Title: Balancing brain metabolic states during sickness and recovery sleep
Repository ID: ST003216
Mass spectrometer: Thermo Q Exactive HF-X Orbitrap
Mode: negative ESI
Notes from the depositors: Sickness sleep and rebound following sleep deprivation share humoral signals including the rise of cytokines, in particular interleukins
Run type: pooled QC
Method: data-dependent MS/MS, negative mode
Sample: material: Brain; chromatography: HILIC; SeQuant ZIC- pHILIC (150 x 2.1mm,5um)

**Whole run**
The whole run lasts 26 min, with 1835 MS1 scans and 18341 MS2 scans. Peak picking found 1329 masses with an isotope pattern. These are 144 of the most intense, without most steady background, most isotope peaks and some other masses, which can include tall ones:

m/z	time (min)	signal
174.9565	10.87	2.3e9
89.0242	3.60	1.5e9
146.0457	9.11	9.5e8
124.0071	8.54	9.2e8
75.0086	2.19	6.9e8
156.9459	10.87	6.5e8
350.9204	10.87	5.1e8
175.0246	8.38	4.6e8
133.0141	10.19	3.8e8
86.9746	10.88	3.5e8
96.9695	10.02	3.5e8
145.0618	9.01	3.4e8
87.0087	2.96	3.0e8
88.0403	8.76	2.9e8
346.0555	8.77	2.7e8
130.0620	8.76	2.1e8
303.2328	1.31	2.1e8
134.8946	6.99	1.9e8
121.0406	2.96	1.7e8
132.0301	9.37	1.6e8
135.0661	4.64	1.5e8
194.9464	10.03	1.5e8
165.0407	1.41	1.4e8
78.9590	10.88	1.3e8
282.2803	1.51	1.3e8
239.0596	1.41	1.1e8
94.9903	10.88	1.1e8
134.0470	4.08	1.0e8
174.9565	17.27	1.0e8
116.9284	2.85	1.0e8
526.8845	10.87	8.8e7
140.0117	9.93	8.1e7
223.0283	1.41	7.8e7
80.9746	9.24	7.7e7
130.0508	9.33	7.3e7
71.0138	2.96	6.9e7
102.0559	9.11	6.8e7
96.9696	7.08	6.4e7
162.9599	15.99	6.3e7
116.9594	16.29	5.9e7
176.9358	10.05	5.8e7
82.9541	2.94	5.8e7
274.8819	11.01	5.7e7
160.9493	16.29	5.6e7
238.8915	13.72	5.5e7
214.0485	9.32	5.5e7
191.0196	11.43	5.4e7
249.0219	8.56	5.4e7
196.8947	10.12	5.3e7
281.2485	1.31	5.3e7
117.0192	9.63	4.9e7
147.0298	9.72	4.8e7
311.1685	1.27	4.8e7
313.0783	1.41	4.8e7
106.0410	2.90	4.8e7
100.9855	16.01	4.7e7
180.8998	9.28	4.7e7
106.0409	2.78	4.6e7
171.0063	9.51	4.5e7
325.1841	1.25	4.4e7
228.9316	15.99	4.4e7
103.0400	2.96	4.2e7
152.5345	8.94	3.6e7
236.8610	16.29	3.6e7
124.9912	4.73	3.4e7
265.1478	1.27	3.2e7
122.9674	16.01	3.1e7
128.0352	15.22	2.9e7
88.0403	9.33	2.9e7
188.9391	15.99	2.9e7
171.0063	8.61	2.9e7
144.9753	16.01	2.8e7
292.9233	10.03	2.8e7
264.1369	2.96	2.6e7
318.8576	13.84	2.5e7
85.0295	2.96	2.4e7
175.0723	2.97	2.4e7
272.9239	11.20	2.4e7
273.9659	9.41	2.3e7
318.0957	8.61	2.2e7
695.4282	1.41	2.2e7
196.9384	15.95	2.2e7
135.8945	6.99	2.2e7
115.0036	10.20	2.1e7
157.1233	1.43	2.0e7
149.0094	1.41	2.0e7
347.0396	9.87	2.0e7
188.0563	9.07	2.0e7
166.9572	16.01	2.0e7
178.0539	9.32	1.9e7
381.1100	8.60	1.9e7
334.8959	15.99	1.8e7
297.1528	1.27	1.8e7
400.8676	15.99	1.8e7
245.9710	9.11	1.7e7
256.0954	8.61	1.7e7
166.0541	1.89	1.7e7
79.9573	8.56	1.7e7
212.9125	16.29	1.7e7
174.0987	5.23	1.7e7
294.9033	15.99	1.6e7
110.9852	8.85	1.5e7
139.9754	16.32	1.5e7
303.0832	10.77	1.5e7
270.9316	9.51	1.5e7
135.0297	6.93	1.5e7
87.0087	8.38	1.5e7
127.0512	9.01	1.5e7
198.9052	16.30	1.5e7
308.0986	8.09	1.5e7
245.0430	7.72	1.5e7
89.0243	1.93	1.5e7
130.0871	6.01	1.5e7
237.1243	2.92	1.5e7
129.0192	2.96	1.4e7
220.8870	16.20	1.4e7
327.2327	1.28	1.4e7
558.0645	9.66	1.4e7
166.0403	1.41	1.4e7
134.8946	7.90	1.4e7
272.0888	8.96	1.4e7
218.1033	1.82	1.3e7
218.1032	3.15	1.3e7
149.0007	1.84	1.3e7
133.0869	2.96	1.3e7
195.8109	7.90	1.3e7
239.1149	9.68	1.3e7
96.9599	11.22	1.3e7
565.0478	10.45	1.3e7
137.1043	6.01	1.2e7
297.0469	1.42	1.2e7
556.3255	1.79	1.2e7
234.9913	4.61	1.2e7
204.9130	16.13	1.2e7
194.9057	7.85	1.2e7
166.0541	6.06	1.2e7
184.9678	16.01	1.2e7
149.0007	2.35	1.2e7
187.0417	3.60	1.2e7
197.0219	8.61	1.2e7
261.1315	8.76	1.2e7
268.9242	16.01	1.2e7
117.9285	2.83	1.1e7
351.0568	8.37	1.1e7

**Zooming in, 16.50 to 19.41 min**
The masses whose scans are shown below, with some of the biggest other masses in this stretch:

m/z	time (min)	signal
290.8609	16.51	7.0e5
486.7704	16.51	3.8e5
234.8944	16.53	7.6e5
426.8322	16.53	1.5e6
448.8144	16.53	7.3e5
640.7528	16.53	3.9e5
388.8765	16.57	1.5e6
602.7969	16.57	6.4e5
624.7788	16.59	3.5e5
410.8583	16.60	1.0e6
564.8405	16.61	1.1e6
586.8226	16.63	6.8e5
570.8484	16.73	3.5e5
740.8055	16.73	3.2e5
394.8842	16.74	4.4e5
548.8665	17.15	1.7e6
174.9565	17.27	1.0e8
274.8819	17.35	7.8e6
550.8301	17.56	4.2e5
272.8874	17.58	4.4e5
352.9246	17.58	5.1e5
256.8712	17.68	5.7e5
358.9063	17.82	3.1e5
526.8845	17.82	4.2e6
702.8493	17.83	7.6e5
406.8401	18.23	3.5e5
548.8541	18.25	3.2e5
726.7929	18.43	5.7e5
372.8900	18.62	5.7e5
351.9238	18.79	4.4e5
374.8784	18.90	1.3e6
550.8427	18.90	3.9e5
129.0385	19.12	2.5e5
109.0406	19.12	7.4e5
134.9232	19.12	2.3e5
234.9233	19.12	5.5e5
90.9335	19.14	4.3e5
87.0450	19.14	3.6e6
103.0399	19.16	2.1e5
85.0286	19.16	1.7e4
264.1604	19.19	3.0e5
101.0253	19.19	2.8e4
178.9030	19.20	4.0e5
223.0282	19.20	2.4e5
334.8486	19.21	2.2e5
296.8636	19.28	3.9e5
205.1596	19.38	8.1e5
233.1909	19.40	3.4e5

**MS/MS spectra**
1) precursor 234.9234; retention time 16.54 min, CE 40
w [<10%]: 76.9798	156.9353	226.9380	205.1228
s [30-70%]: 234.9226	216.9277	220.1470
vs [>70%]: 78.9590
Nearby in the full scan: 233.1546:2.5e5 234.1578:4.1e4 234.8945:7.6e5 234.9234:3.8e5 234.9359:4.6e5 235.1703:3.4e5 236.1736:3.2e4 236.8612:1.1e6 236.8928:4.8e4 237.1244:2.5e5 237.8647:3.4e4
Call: Reads as inorganic or metal-containing ion. The spectrum may be mixed.

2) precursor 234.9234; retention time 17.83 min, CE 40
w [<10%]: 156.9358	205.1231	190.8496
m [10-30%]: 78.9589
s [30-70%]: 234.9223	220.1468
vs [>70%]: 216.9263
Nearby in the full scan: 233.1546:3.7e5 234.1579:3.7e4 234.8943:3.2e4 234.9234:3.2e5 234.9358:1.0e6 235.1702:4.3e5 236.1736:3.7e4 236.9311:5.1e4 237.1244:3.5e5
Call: Reads as inorganic or metal-containing ion. The spectrum may be mixed.

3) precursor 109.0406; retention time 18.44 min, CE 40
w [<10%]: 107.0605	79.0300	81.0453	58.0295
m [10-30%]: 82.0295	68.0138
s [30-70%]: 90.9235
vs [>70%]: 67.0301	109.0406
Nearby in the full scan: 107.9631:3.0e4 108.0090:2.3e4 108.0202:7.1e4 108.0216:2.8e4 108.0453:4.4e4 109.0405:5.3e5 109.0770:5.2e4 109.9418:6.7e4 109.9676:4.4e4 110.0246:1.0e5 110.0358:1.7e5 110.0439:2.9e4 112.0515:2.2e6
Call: Likely formula C5H6N2O ([M-H]-, ion C5H5N2O-).
Annotated peaks:
  109.0406: C5H5N2O- precursor
  82.0295: C4H4NO- (loss of HCN)
  81.0453: C4H5N2- (loss of CO)
  79.0300: C4H3N2- (loss of CH2O)
  68.0138: C3H2NO- (loss of C2H3N)
  67.0301: C3H3N2- (loss of C2H2O)

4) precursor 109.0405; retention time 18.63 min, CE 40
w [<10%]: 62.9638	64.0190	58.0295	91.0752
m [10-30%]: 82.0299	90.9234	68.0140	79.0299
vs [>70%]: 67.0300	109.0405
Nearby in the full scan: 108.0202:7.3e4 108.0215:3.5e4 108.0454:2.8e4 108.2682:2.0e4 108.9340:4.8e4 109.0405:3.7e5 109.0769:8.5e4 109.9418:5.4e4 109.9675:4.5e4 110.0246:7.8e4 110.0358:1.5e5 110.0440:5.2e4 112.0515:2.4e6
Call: Likely formula C5H6N2O ([M-H]-, ion C5H5N2O-).
Annotated peaks:
  109.0405: C5H5N2O- precursor
  82.0299: C4H4NO- (loss of HCN)
  79.0299: C4H3N2- (loss of CH2O)
  68.0140: C3H2NO- (loss of C2H3N)
  67.0300: C3H3N2- (loss of C2H2O)
  64.0190: C4H2N- (loss of CH3NO)

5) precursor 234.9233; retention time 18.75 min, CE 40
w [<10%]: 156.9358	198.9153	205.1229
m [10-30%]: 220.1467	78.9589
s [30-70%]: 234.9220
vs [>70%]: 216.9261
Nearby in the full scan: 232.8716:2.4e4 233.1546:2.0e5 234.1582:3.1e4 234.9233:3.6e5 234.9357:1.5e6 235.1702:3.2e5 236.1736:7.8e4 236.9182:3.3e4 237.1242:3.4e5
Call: Reads as inorganic or metal-containing ion. The spectrum may be mixed.

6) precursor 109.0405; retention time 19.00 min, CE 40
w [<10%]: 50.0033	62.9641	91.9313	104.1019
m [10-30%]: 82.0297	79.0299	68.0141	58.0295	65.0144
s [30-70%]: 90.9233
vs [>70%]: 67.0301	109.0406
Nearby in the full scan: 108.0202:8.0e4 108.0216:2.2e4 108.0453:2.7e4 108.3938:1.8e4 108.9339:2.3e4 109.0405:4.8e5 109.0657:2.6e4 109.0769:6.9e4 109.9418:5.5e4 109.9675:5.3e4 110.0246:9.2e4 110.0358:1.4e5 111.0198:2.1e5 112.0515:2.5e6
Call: Likely formula C5H6N2O ([M-H]-, ion C5H5N2O-).
Ranked candidates for C5H6N2O [M-H]-:
  N-[(Z)-2-cyanoethenyl]acetamide, CC(=O)NC=CC#N: 0.48
  N-(1-cyanoethenyl)acetamide, C=C(C#N)NC(C)=O: 0.08
  1-acetylaziridine-2-carbonitrile, CC(=O)N1CC1C#N: 0.04
  2-(2,5-dihydro-1,2-oxazol-3-yl)acetonitrile, N#CCC1=CCON1: 0.03
  not listed: 0.37
Annotated peaks:
  109.0406: C5H5N2O- precursor
  82.0297: C4H4NO- (loss of HCN)
  79.0299: C4H3N2- (loss of CH2O)
  68.0141: C3H2NO- (loss of C2H3N)
  67.0301: C3H3N2- (loss of C2H2O)
  65.0144: C3HN2- (loss of C2H4O)
  50.0033: C3N- (loss of C2H5NO)

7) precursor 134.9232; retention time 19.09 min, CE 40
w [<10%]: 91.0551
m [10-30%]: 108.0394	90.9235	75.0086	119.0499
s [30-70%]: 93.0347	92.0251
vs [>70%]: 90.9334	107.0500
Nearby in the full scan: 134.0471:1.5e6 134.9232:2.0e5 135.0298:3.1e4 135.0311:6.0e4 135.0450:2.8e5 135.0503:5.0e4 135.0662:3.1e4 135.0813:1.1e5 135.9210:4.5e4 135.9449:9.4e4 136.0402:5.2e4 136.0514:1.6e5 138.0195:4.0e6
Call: Losses from the precursor: CO2 to 90.9334. The spectrum may be mixed.

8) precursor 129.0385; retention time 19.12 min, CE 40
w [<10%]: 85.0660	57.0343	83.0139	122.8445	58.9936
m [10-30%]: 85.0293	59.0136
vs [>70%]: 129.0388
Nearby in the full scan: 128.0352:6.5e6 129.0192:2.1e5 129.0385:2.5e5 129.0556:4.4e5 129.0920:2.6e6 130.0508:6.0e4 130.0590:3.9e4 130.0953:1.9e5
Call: Likely formula C5H7NO3 ([M-H]-, ion C5H6NO3-). The selected precursor is its M+1 isotope peak. The spectrum may be mixed.

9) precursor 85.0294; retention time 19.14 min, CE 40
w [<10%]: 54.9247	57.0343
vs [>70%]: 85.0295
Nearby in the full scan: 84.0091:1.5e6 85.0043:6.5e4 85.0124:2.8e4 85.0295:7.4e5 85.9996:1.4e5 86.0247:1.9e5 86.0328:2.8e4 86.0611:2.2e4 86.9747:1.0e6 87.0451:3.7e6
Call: Ion formula C4H5O2-; adduct and structure open. Another ion of the same compound would help confirm this.

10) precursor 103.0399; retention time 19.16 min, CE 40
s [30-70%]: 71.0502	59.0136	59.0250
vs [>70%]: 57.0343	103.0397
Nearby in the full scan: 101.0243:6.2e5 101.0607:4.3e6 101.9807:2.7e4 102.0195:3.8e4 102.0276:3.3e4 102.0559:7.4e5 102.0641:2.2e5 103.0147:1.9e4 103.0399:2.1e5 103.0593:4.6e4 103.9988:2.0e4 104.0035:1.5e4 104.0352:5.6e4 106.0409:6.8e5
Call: Ion formula C4H7O3-; adduct and structure open.
Annotated peaks:
  103.0397: C4H7O3- precursor
  59.0136: C2H3O2- (loss of C2H4O)
  57.0343: C3H5O- (loss of CH2O2)

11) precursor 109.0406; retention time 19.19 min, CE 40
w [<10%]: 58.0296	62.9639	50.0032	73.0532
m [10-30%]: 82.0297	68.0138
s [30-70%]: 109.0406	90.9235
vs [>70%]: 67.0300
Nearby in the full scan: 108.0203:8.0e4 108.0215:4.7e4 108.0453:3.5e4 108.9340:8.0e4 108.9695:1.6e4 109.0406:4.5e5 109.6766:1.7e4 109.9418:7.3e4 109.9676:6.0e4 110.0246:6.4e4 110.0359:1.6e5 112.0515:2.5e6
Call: Likely formula C5H6N2O ([M-H]-, ion C5H5N2O-).
Annotated peaks:
  109.0406: C5H5N2O- precursor
  82.0297: C4H4NO- (loss of HCN)
  68.0138: C3H2NO- (loss of C2H3N)
  67.0300: C3H3N2- (loss of C2H2O)
  50.0032: C3N- (loss of C2H5NO)

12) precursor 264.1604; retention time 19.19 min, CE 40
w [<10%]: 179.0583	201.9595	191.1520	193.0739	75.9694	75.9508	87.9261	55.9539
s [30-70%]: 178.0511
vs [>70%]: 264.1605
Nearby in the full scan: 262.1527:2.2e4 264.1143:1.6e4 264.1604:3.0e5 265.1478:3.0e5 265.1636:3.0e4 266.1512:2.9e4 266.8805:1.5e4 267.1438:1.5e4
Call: Likely formula C15H23NO3 ([M-H]-, ion C15H22NO3-).
Annotated peaks:
  264.1605: C15H22NO3- precursor
  178.0511: C9H8NO3- (loss of C6H14)

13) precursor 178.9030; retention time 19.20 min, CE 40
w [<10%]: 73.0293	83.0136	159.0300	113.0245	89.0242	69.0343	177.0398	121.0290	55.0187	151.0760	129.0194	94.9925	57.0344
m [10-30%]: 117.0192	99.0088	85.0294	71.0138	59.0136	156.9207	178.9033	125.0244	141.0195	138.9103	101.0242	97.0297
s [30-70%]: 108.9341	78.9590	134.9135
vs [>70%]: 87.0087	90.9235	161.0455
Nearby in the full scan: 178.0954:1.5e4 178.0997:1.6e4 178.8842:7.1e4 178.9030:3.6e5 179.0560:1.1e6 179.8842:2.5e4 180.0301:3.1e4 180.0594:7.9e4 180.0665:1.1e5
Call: Losses from the precursor: CO2 to 134.9135. The spectrum may be mixed.

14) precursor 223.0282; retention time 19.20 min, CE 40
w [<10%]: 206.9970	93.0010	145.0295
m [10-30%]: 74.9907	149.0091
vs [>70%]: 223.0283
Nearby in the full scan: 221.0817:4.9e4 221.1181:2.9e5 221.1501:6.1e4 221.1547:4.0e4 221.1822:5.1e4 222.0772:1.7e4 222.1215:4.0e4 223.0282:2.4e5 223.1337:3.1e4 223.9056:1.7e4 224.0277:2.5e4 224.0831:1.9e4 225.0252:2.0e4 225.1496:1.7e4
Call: Formula candidates: C7H11O6S- 0.78. Top candidate: [M-H]- of C7H12O6S. Assuming C7H11O6S-: assigned ions: 206.9970 C6H7O6S-, 149.0091 C4H5O6-, 93.0010 C2H5O2S-, 74.9907 C2H3OS-.

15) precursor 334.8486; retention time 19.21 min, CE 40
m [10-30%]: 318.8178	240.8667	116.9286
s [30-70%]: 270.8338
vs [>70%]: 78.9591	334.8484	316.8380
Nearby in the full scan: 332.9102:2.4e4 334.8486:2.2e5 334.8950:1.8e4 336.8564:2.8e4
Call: Reads as inorganic or metal-containing ion.

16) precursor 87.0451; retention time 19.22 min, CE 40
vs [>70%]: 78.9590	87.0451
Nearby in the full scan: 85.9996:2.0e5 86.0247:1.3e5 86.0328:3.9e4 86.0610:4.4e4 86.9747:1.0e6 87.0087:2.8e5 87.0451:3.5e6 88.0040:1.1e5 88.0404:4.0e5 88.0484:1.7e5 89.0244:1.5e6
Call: Ion formula probably C4H7O2-. A better scan would help confirm this. Much of the strong signal is not assigned to this ion.

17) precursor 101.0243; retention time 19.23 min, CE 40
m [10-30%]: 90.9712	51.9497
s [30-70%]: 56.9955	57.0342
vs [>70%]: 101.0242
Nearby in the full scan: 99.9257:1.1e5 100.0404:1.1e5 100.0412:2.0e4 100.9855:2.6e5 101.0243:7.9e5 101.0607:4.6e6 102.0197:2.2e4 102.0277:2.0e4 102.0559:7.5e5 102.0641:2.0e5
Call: Ion formula C4H5O3-; adduct and structure open. The spectrum may be mixed.

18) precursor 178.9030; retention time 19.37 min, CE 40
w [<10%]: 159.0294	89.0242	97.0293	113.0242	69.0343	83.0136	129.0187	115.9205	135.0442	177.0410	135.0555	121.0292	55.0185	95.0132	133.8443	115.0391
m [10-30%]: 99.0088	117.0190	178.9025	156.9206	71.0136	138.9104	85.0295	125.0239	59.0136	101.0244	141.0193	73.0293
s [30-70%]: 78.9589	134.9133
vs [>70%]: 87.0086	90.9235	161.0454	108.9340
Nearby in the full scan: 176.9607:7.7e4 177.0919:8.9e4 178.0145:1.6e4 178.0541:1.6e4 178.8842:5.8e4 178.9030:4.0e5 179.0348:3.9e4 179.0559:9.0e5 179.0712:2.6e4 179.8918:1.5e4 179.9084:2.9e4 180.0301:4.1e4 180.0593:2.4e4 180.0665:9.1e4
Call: Losses from the precursor: CO2 to 134.9133. The spectrum may be mixed.

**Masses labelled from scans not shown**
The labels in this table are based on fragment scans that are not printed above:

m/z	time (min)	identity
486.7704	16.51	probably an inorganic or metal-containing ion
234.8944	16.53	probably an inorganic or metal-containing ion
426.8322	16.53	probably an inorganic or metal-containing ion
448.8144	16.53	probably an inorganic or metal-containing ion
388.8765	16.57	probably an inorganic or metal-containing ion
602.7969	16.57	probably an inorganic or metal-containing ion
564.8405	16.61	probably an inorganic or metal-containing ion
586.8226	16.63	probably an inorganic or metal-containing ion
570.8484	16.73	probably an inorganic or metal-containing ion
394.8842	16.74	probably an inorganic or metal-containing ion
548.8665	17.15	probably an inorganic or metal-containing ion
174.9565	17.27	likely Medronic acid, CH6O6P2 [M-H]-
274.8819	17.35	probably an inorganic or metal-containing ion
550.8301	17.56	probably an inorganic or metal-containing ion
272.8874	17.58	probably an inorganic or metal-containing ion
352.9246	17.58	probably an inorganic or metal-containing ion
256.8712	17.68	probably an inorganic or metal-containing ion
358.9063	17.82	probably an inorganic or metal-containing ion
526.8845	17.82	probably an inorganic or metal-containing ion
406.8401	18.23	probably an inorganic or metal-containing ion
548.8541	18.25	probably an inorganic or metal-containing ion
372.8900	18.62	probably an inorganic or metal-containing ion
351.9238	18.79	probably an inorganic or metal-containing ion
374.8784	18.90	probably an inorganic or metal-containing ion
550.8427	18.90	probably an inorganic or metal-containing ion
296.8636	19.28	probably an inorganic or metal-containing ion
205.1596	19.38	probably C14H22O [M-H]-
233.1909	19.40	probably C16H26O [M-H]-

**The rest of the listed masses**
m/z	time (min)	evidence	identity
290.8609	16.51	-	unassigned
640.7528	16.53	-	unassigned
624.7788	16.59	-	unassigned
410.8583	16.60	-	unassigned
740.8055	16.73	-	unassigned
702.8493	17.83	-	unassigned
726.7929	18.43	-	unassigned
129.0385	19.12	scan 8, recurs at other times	perhaps an isotope peak of C5H6NO3- (perhaps background, or a peak's tail)
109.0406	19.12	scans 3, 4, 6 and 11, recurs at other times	probably C5H6N2O [M-H]- (perhaps background, or a peak's tail)
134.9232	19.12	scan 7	unassigned
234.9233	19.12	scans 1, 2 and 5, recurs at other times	probably an inorganic or metal-containing ion (perhaps background, or a peak's tail)
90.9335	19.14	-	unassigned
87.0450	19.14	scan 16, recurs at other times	tentatively C4H7O2- (the spectrum may be mixed) (perhaps background, or a peak's tail)
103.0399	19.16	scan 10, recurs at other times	C4H7O3- (perhaps background, or a peak's tail)
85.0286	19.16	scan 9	probably C4H5O2-
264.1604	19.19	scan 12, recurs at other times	probably C15H23NO3 [M-H]- (perhaps background, or a peak's tail)
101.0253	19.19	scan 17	probably C4H5O3- (the spectrum may be mixed)
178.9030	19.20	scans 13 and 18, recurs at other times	unassigned (perhaps background, or a peak's tail)
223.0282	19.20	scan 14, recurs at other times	unassigned (perhaps background, or a peak's tail)
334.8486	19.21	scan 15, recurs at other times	probably an inorganic or metal-containing ion (perhaps background, or a peak's tail)